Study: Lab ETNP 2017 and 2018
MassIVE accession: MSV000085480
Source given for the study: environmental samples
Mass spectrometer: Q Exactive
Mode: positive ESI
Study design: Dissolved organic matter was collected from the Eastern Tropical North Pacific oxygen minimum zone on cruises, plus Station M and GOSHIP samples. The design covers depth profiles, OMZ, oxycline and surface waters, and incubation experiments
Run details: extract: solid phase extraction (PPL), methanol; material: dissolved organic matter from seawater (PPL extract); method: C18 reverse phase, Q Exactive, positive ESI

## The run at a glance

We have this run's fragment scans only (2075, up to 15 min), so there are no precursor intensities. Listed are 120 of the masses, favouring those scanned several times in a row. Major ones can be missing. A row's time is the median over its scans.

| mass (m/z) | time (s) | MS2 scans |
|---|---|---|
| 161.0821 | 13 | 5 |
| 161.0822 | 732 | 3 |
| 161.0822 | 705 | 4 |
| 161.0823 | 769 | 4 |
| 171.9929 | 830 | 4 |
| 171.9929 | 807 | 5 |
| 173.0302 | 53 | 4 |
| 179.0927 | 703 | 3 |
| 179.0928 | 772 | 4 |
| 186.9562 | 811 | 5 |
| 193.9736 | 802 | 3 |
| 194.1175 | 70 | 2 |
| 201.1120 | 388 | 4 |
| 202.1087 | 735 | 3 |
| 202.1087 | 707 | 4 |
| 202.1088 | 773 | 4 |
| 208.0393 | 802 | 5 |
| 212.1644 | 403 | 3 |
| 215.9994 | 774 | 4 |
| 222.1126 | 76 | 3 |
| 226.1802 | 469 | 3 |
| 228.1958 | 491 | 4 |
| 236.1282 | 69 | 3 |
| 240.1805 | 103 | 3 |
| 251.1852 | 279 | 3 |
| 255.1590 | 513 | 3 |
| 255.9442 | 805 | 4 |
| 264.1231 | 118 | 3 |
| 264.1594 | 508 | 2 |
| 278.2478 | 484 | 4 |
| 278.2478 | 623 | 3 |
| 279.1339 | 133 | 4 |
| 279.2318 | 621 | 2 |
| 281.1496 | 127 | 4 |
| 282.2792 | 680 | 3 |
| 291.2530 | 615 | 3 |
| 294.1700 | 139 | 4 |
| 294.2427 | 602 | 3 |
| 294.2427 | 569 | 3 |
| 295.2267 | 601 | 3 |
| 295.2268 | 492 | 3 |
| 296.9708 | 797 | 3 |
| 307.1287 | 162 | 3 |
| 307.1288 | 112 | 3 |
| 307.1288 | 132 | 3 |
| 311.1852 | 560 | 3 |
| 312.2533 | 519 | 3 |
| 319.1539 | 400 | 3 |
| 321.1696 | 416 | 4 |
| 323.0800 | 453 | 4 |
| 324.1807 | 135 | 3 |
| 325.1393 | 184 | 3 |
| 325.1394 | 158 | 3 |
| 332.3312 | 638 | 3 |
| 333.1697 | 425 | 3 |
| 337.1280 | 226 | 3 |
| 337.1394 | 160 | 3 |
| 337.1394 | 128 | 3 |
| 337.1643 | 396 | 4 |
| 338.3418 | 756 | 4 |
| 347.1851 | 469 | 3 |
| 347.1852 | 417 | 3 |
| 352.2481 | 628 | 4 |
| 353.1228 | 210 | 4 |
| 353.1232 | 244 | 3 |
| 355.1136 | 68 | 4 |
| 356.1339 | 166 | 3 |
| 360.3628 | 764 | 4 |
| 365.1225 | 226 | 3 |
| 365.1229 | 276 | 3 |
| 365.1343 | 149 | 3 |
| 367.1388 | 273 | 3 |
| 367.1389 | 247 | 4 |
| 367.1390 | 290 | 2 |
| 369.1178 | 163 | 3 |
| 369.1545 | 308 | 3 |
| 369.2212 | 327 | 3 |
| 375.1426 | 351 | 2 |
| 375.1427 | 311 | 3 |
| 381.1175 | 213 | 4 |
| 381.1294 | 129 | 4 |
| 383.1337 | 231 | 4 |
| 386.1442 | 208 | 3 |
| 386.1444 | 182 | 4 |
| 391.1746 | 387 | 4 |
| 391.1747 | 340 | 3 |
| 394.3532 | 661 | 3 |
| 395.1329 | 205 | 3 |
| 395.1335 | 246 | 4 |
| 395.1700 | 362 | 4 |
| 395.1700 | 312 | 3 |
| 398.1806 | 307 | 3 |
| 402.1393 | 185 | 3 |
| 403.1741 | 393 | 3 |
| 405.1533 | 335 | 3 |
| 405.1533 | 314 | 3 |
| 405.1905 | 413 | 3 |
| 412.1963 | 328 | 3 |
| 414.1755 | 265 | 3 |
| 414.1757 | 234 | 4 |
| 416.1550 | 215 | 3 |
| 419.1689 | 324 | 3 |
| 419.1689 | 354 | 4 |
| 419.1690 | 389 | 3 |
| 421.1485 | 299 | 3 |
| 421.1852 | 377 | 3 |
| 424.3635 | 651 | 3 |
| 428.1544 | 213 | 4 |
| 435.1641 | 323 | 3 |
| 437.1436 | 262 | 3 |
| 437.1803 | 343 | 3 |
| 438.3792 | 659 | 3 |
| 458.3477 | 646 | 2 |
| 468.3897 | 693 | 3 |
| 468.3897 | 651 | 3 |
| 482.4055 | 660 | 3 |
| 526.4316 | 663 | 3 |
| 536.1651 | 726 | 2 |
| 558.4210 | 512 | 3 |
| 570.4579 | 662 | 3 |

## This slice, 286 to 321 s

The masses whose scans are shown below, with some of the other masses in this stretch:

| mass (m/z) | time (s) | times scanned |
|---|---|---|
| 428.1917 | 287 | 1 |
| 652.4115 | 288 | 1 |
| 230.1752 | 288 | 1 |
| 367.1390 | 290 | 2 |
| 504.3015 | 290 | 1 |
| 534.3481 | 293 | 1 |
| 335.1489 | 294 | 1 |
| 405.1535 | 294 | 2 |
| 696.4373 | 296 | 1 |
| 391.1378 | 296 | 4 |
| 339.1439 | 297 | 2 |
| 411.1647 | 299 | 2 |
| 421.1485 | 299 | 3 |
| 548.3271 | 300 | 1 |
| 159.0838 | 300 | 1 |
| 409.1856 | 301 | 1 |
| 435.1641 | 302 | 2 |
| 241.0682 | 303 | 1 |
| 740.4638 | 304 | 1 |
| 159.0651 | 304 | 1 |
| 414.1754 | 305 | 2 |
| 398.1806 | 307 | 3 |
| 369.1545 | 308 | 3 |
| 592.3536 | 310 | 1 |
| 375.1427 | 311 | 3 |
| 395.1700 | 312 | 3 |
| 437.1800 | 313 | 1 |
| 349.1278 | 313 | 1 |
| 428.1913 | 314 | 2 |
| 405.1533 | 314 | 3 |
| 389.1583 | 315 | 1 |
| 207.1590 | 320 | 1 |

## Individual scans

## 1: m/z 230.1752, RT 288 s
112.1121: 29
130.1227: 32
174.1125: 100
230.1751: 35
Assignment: [M+H]+ of C12H23NO3, probably Icaridin, CCC(C)OC(=O)N1CCCCC1CCO. Likely class: Piperidines.
Peaks: 112.1121: C7H14N+ | 130.1227: C7H16NO+ (piece *N1CCCCC1CCO) | 174.1125: C8H16NO3+ (piece *OC(=O)N1CCCCC1CCO) | 230.1751: C12H24NO3+ precursor
Chance of each structure for C12H23NO3 [M+H]+: Icaridin, CCC(C)OC(=O)N1CCCCC1CCO (81%) | something else (19%)

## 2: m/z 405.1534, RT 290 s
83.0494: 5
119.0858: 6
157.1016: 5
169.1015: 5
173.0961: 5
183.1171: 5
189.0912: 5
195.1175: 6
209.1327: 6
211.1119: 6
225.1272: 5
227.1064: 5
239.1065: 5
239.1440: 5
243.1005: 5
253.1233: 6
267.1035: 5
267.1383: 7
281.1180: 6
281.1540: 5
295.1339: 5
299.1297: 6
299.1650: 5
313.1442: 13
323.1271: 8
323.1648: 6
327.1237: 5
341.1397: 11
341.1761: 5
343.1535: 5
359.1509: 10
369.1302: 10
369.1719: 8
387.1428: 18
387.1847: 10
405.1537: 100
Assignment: Best ion formula, uncertain: C21H25O8+. This scan alone may not settle the call.
Peaks: 83.0494: C5H7O+ | 119.0858: C9H11+ | 157.1016: C12H13+ | 169.1015: C13H13+ | 173.0961: C12H13O+ | 183.1171: C14H15+ | 189.0912: C12H13O2+ | 195.1175: C15H15+ | 209.1327: C16H17+ | 211.1119: C15H15O+ | 225.1272: C16H17O+ | 227.1064: C15H15O2+ | 239.1065: C16H15O2+ | 239.1440: C17H19O+ | 253.1233: C17H17O2+ | 267.1383: C18H19O2+ | 281.1180: C18H17O3+ | 281.1540: C19H21O2+ | 295.1339: C19H19O3+ | 299.1650: C19H23O3+ | 313.1442: C19H21O4+ (C2H4O4 lost) | 323.1271: C20H19O4+ | 327.1237: C19H19O5+ (C2H6O3 lost) | 343.1535: C20H23O5+ (CH2O3 lost) | 387.1428: C21H23O7+ (H2O lost) | 405.1537: C21H25O8+ precursor

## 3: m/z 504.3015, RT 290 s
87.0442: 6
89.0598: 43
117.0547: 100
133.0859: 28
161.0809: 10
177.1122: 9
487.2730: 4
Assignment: [M+NH4]+ of C21H42O12, probably COC(=O)COCCOCCOCCOCCOCCOCCOCCOCCOCCO. Likely class: Carboxylic acids and derivatives.
Peaks: 87.0442: C4H7O2+ | 89.0598: C4H9O2+ (piece *CCOCCO) | 117.0547: C5H9O3+ | 133.0859: C6H13O3+ (piece *CCOCCOCCO) | 161.0809: C7H13O4+ | 177.1122: C8H17O4+ (piece *CCOCCOCCOCCO)
Chance of each structure for C21H42O12 [M+NH4]+: COC(=O)COCCOCCOCCOCCOCCOCCOCCOCCOCCO (79%) | something else (21%)

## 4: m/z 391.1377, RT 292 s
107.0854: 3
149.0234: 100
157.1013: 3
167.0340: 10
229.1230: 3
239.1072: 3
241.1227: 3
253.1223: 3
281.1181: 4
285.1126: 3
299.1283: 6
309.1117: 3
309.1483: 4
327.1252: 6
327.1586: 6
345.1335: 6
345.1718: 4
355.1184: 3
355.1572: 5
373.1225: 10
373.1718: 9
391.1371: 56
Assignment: Best ion formula, uncertain: C20H23O8+. Another ion of the same compound would help confirm this.
Peaks: 149.0234: C8H5O3+ | 167.0340: C8H7O4+ | 299.1283: C18H19O4+ (C2H4O4 lost) | 345.1335: C19H21O6+ (CH2O2 lost) | 391.1371: C20H23O8+ precursor

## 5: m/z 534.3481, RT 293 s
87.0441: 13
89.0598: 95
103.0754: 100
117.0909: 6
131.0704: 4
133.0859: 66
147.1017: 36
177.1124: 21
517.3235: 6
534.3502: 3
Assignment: [M+NH4]+ of C23H48O12, probably COCCOCCOCCOCCOCCOCCOCCOCCOCCOCCOCCO. Likely class: Organooxygen compounds.
Peaks: 87.0441: C4H7O2+ | 89.0598: C4H9O2+ | 103.0754: C5H11O2+ (piece *CCOCCOC) | 117.0909: C6H13O2+ | 133.0859: C6H13O3+ | 147.1017: C7H15O3+ (piece *CCOCCOCCOC) | 177.1124: C8H17O4+ | 517.3235: C23H49O12+ (NH3 lost) | 534.3502: C23H52NO12+ precursor
Chance of each structure for C23H48O12 [M+NH4]+: COCCOCCOCCOCCOCCOCCOCCOCCOCCOCCOCCO (77%) | something else (23%)

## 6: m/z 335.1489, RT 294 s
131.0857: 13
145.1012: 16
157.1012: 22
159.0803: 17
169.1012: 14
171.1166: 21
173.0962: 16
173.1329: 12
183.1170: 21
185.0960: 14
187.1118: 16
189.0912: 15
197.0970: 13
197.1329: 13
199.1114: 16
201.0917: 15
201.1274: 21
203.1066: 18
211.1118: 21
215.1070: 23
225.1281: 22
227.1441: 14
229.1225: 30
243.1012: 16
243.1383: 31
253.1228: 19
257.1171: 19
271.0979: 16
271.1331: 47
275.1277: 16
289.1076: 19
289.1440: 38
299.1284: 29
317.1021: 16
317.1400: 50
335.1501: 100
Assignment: C18H23O6+; most likely C18H22O6 as [M+H]+. No structure assigned.
Peaks: 131.0857: C10H11+ | 145.1012: C11H13+ | 157.1012: C12H13+ | 159.0803: C11H11O+ | 169.1012: C13H13+ | 171.1166: C13H15+ | 173.0962: C12H13O+ | 173.1329: C13H17+ | 183.1170: C14H15+ | 185.0960: C13H13O+ | 187.1118: C13H15O+ | 189.0912: C12H13O2+ | 197.0970: C14H13O+ | 197.1329: C15H17+ | 199.1114: C14H15O+ | 201.0917: C13H13O2+ | 201.1274: C14H17O+ | 203.1066: C13H15O2+ | 211.1118: C15H15O+ | 215.1070: C14H15O2+ | 225.1281: C16H17O+ | 227.1441: C16H19O+ | 229.1225: C15H17O2+ | 243.1012: C15H15O3+ (C3H8O3 lost) | 243.1383: C16H19O2+ (C2H4O4 lost) | 253.1228: C17H17O2+ | 257.1171: C16H17O3+ (C2H6O3 lost) | 271.1331: C17H19O3+ (CH2O2 + H2O lost) | 275.1277: C16H19O4+ (C2H4O2 lost) | 289.1076: C16H17O5+ (C2H6O lost) | 289.1440: C17H21O4+ (CH2O2 lost) | 299.1284: C18H19O4+ (2 H2O lost) | 335.1501: C18H23O6+ precursor

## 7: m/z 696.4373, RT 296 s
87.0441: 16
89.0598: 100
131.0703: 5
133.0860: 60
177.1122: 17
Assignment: [M+NH4]+ of C30H62O16, probably HO-PEG15-OH, OCCOCCOCCOCCOCCOCCOCCOCCOCCOCCOCCOCCOCCOCCOCCO. Likely class: Organooxygen compounds.
Peaks: 87.0441: C4H7O2+ | 89.0598: C4H9O2+ (piece *CCOCCO) | 131.0703: C6H11O3+ | 133.0860: C6H13O3+ (piece *CCOCCOCCO) | 177.1122: C8H17O4+ (piece *CCOCCOCCOCCO)
Chance of each structure for C30H62O16 [M+NH4]+: HO-PEG15-OH, OCCOCCOCCOCCOCCOCCOCCOCCOCCOCCOCCOCCOCCOCCOCCO (89%) | something else (11%)

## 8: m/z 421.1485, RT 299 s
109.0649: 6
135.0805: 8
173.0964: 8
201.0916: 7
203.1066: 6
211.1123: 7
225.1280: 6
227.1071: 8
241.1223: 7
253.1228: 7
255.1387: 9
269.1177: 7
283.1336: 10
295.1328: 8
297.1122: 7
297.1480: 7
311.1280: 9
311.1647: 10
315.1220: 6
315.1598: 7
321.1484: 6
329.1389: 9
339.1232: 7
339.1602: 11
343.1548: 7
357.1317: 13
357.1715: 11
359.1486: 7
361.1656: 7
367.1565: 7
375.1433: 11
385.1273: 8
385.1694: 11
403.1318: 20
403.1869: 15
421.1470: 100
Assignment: Composition C21H25O9+; not identified further.
Peaks: 109.0649: C7H9O+ | 135.0805: C9H11O+ | 173.0964: C12H13O+ | 201.0916: C13H13O2+ | 203.1066: C13H15O2+ | 211.1123: C15H15O+ | 225.1280: C16H17O+ | 227.1071: C15H15O2+ | 241.1223: C16H17O2+ | 253.1228: C17H17O2+ | 255.1387: C17H19O2+ | 269.1177: C17H17O3+ | 283.1336: C18H19O3+ | 295.1328: C19H19O3+ | 297.1122: C18H17O4+ | 297.1480: C19H21O3+ | 311.1280: C19H19O4+ | 315.1220: C18H19O5+ | 315.1598: C19H23O4+ | 329.1389: C19H21O5+ (C2H4O4 lost) | 339.1232: C20H19O5+ | 343.1548: C20H23O5+ (CH2O4 lost) | 359.1486: C20H23O6+ (CH2O3 lost) | 375.1433: C20H23O7+ (CH2O2 lost) | 385.1273: C21H21O7+ (2 H2O lost) | 421.1470: C21H25O9+ precursor

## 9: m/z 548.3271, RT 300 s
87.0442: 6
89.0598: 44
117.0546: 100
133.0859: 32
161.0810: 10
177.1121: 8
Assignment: [M+NH4]+ of C23H46O13, probably COC(=O)COCCOCCOCCOCCOCCOCCOCCOCCOCCOCCO. Likely class: Carboxylic acids and derivatives.
Peaks: 87.0442: C4H7O2+ | 89.0598: C4H9O2+ (piece *CCOCCO) | 117.0546: C5H9O3+ | 133.0859: C6H13O3+ (piece *CCOCCOCCO) | 161.0810: C7H13O4+ | 177.1121: C8H17O4+ (piece *CCOCCOCCOCCO)
Chance of each structure for C23H46O13 [M+NH4]+: COC(=O)COCCOCCOCCOCCOCCOCCOCCOCCOCCOCCO (73%) | O=C(O)CCOCCOCCOCCOCCOCCOCCOCCOCCOCCOCCO (4%) | something else (23%)

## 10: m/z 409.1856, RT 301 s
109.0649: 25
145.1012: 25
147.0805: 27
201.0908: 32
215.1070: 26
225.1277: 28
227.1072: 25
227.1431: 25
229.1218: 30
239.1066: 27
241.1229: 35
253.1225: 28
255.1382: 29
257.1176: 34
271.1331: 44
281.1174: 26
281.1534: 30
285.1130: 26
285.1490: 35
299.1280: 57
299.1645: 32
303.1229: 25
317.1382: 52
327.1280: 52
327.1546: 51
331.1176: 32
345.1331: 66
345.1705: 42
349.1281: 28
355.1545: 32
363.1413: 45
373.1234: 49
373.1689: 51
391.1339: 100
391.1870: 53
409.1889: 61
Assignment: C21H29O8+; most likely C21H28O8 as [M+H]+. No structure assigned.
Peaks: 109.0649: C7H9O+ | 145.1012: C11H13+ | 147.0805: C10H11O+ | 201.0908: C13H13O2+ | 215.1070: C14H15O2+ | 225.1277: C16H17O+ | 227.1072: C15H15O2+ | 227.1431: C16H19O+ | 229.1218: C15H17O2+ | 241.1229: C16H17O2+ | 255.1382: C17H19O2+ | 257.1176: C16H17O3+ | 271.1331: C17H19O3+ | 281.1174: C18H17O3+ | 281.1534: C19H21O2+ | 285.1490: C18H21O3+ | 299.1280: C18H19O4+ | 299.1645: C19H23O3+ | 303.1229: C17H19O5+ | 317.1382: C18H21O5+ (C3H8O3 lost) | 331.1176: C18H19O6+ | 345.1331: C19H21O6+ | 345.1705: C20H25O5+ (CH2O2 + H2O lost) | 349.1281: C18H21O7+ (C3H8O lost) | 355.1545: C21H23O5+ (3 H2O lost) | 409.1889: C21H29O8+ precursor

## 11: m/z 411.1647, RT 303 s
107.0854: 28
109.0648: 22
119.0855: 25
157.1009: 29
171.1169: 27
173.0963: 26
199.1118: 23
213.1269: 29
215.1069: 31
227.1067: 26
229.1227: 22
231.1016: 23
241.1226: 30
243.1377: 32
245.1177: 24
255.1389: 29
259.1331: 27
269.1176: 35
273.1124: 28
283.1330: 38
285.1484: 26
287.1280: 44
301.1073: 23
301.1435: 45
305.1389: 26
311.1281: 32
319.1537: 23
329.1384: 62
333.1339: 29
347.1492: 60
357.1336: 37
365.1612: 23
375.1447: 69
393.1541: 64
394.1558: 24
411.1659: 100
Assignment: [M+H]+ of C20H26O9; a weak lead is Bruceine D, CC1=CC(=O)C(O)C2(C)C1CC1OC(=O)C(O)C3(O)C4(C)OCC13C2C(O)C4O or something close to it.
Peaks: 107.0854: C8H11+ | 109.0648: C7H9O+ | 119.0855: C9H11+ | 157.1009: C12H13+ | 171.1169: C13H15+ | 173.0963: C12H13O+ | 199.1118: C14H15O+ | 213.1269: C15H17O+ | 215.1069: C14H15O2+ | 227.1067: C15H15O2+ | 229.1227: C15H17O2+ | 231.1016: C14H15O3+ | 241.1226: C16H17O2+ | 243.1377: C16H19O2+ | 245.1177: C15H17O3+ | 255.1389: C17H19O2+ | 259.1331: C16H19O3+ | 269.1176: C17H17O3+ | 273.1124: C16H17O4+ | 283.1330: C18H19O3+ | 285.1484: C18H21O3+ | 287.1280: C17H19O4+ | 301.1073: C17H17O5+ | 301.1435: C18H21O4+ | 305.1389: C17H21O5+ | 311.1281: C19H19O4+ | 319.1537: C18H23O5+ (C2H4O4 lost) | 329.1384: C19H21O5+ | 333.1339: C18H21O6+ (C2H6O3 lost) | 347.1492: C19H23O6+ (CH2O2 + H2O lost) | 357.1336: C20H21O6+ (3 H2O lost) | 375.1447: C20H23O7+ (2 H2O lost) | 393.1541: C20H25O8+ (H2O lost) | 411.1659: C20H27O9+ precursor

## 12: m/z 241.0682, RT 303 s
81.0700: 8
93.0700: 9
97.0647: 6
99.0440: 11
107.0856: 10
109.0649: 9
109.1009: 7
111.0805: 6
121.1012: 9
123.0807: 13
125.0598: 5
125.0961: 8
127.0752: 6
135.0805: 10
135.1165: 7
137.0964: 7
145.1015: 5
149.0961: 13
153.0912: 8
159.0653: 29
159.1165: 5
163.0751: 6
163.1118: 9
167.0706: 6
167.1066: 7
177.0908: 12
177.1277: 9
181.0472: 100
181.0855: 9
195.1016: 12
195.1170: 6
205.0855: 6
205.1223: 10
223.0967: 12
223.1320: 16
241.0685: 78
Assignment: Tentatively triacetin, CC(=O)OCC(COC(C)=O)OC(C)=O (C9H14O6, [M+Na]+).
Peaks: 81.0700: C6H9+ | 93.0700: C7H9+ | 97.0647: C6H9O+ | 99.0440: C5H7O2+ | 109.0649: C7H9O+ | 111.0805: C7H11O+ | 123.0807: C8H11O+ | 125.0598: C7H9O2+ | 127.0752: C7H11O2+ | 159.0653: C7H11O4+ (C2H3NaO2 lost) | 167.0706: C9H11O3+ | 181.0472: C7H10NaO4+ (C2H4O2 lost) | 241.0685: C9H14NaO6+ precursor
Chance of each structure for C9H14O6 [M+Na]+: triacetin, CC(=O)OCC(COC(C)=O)OC(C)=O (57%) | 3-acetyloxy-2-(acetyloxymethyl)-2-methylpropanoic acid, CC(=O)OCC(C)(COC(C)=O)C(=O)O (4%) | something else (39%)

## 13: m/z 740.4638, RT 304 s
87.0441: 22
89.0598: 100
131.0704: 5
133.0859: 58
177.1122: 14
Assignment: [M+NH4]+ of C32H66O17, probably HO-PEG16-OH, OCCOCCOCCOCCOCCOCCOCCOCCOCCOCCOCCOCCOCCOCCOCCOCCO. Likely class: Organooxygen compounds.
Peaks: 87.0441: C4H7O2+ | 89.0598: C4H9O2+ (piece *CCOCCO) | 131.0704: C6H11O3+ | 133.0859: C6H13O3+ (piece *CCOCCOCCO) | 177.1122: C8H17O4+ (piece *CCOCCOCCOCCO)
Chance of each structure for C32H66O17 [M+NH4]+: HO-PEG16-OH, OCCOCCOCCOCCOCCOCCOCCOCCOCCOCCOCCOCCOCCOCCOCCOCCO (84%) | something else (16%)

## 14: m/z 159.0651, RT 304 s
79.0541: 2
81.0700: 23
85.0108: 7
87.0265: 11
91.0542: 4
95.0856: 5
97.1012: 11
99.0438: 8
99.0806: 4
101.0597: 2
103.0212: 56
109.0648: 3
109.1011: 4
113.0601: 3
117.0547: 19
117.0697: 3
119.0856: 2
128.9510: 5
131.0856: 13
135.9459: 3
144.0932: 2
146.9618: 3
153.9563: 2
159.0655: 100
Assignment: C7H11O4+; most likely C7H10O4 as [M+H]+. No structure assigned.

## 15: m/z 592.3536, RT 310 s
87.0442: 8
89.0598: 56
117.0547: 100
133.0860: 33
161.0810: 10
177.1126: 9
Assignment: [M+NH4]+ of C25H50O14, probably COC(=O)COCCOCCOCCOCCOCCOCCOCCOCCOCCOCCOCCO. Likely class: Carboxylic acids and derivatives.
Peaks: 87.0442: C4H7O2+ | 89.0598: C4H9O2+ (piece *CCOCCO) | 117.0547: C5H9O3+ | 133.0860: C6H13O3+ (piece *CCOCCOCCO) | 161.0810: C7H13O4+ | 177.1126: C8H17O4+ (piece *CCOCCOCCOCCO)
Chance of each structure for C25H50O14 [M+NH4]+: COC(=O)COCCOCCOCCOCCOCCOCCOCCOCCOCCOCCOCCO (74%) | something else (26%)

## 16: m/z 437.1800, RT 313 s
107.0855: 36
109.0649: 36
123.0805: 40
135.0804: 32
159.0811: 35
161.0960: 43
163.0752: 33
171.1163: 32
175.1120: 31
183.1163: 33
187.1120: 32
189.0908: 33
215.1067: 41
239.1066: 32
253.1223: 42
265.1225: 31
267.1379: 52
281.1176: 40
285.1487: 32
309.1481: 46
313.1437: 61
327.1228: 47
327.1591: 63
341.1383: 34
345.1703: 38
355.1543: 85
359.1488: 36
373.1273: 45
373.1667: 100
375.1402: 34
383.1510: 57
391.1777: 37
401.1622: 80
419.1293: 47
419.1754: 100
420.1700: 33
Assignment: Composition C22H29O9+; not identified further. This scan alone may not settle the call.
Peaks: 107.0855: C8H11+ | 109.0649: C7H9O+ | 123.0805: C8H11O+ | 135.0804: C9H11O+ | 159.0811: C11H11O+ | 161.0960: C11H13O+ | 163.0752: C10H11O2+ | 171.1163: C13H15+ | 175.1120: C12H15O+ | 183.1163: C14H15+ | 187.1120: C13H15O+ | 189.0908: C12H13O2+ | 215.1067: C14H15O2+ | 239.1066: C16H15O2+ | 253.1223: C17H17O2+ | 267.1379: C18H19O2+ | 285.1487: C18H21O3+ | 309.1481: C20H21O3+ | 313.1437: C19H21O4+ | 327.1228: C19H19O5+ | 327.1591: C20H23O4+ | 341.1383: C20H21O5+ | 345.1703: C20H25O5+ (C2H4O4 lost) | 355.1543: C21H23O5+ | 359.1488: C20H23O6+ (C2H6O3 lost) | 373.1273: C20H21O7+

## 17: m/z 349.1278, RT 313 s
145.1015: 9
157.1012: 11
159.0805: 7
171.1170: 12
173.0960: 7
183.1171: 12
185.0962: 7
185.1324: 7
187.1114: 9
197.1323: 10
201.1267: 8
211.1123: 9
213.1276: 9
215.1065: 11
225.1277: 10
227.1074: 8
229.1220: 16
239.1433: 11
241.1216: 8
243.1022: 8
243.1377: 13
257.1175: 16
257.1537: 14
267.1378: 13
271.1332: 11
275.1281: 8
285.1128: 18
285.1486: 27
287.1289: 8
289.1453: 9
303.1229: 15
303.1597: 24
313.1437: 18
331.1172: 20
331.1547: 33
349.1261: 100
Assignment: Losses from the precursor: H2O to 331.1172, CH2O2 to 303.1229, CH2O2 + H2O to 285.1128, C2H2O3 to 275.1281. By mass alone: 171.1170 C13H15+, 157.1012 C12H13+, 145.1015 C11H13+.

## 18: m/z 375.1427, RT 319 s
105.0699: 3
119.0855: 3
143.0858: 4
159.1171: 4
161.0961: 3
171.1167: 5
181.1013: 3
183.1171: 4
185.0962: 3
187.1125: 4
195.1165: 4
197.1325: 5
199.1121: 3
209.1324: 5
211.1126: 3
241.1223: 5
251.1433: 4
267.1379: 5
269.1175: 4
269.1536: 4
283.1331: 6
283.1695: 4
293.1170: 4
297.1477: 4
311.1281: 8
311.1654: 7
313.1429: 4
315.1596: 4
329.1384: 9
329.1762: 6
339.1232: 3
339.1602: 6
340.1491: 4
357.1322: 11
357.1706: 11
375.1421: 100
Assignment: Best ion formula, uncertain: C20H23O7+.
Peaks: 105.0699: C8H9+ | 119.0855: C9H11+ | 143.0858: C11H11+ | 159.1171: C12H15+ | 161.0961: C11H13O+ | 171.1167: C13H15+ | 181.1013: C14H13+ | 183.1171: C14H15+ | 185.0962: C13H13O+ | 187.1125: C13H15O+ | 195.1165: C15H15+ | 197.1325: C15H17+ | 199.1121: C14H15O+ | 209.1324: C16H17+ | 211.1126: C15H15O+ | 241.1223: C16H17O2+ | 251.1433: C18H19O+ | 267.1379: C18H19O2+ | 269.1175: C17H17O3+ | 269.1536: C18H21O2+ | 283.1331: C18H19O3+ (C2H4O4 lost) | 293.1170: C19H17O3+ | 297.1477: C19H21O3+ (CH2O4 lost) | 311.1281: C19H19O4+ (CH2O2 + H2O lost) | 313.1429: C19H21O4+ (CH2O3 lost) | 329.1384: C19H21O5+ (CH2O2 lost) | 339.1232: C20H19O5+ (2 H2O lost) | 357.1322: C20H21O6+ (H2O lost) | 375.1421: C20H23O7+ precursor

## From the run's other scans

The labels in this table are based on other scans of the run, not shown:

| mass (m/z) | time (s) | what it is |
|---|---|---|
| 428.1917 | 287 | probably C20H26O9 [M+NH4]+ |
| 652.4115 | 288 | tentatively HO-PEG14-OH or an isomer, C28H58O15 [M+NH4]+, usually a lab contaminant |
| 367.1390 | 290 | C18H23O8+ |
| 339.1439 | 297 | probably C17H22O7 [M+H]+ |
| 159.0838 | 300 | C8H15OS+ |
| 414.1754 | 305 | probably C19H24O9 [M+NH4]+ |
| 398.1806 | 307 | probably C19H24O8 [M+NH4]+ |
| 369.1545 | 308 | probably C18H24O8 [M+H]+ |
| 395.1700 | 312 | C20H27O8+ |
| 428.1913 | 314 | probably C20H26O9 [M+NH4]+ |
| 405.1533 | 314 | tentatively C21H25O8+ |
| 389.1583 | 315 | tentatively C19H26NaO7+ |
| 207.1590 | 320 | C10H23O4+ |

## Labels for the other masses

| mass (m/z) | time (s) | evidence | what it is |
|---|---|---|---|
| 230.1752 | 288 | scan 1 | likely Icaridin, C12H23NO3 [M+H]+ |
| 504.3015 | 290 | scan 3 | likely COC(=O)COCCOCCOCCOCCOCCOCCOCCOCCOCCO, C21H42O12 [M+NH4]+, usually a lab contaminant |
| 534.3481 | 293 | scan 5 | likely COCCOCCOCCOCCOCCOCCOCCOCCOCCOCCOCCO, C23H48O12 [M+NH4]+, usually a lab contaminant |
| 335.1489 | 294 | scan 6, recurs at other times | probably C18H22O6 [M+H]+ (perhaps background, or a peak's tail) |
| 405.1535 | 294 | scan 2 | tentatively C21H25O8+ |
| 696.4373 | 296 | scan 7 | likely HO-PEG15-OH, C30H62O16 [M+NH4]+, usually a lab contaminant |
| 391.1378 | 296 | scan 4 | tentatively C20H23O8+ |
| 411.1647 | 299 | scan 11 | tentatively Bruceine D or an isomer, C20H26O9 [M+H]+ |
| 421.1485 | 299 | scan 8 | C21H25O9+ |
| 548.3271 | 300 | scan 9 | likely COC(=O)COCCOCCOCCOCCOCCOCCOCCOCCOCCOCCO, C23H46O13 [M+NH4]+, usually a lab contaminant |
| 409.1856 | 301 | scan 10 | probably C21H28O8 [M+H]+ |
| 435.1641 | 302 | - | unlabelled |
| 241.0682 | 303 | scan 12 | tentatively triacetin, C9H14O6 [M+Na]+ |
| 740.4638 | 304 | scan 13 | likely HO-PEG16-OH, C32H66O17 [M+NH4]+, usually a lab contaminant |
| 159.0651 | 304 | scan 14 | probably C7H10O4 [M+H]+ |
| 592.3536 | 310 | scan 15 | likely COC(=O)COCCOCCOCCOCCOCCOCCOCCOCCOCCOCCOCCO, C25H50O14 [M+NH4]+, usually a lab contaminant |
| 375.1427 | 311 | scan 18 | tentatively C20H23O7+ |
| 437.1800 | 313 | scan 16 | probably C22H29O9+ |
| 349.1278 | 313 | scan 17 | unlabelled |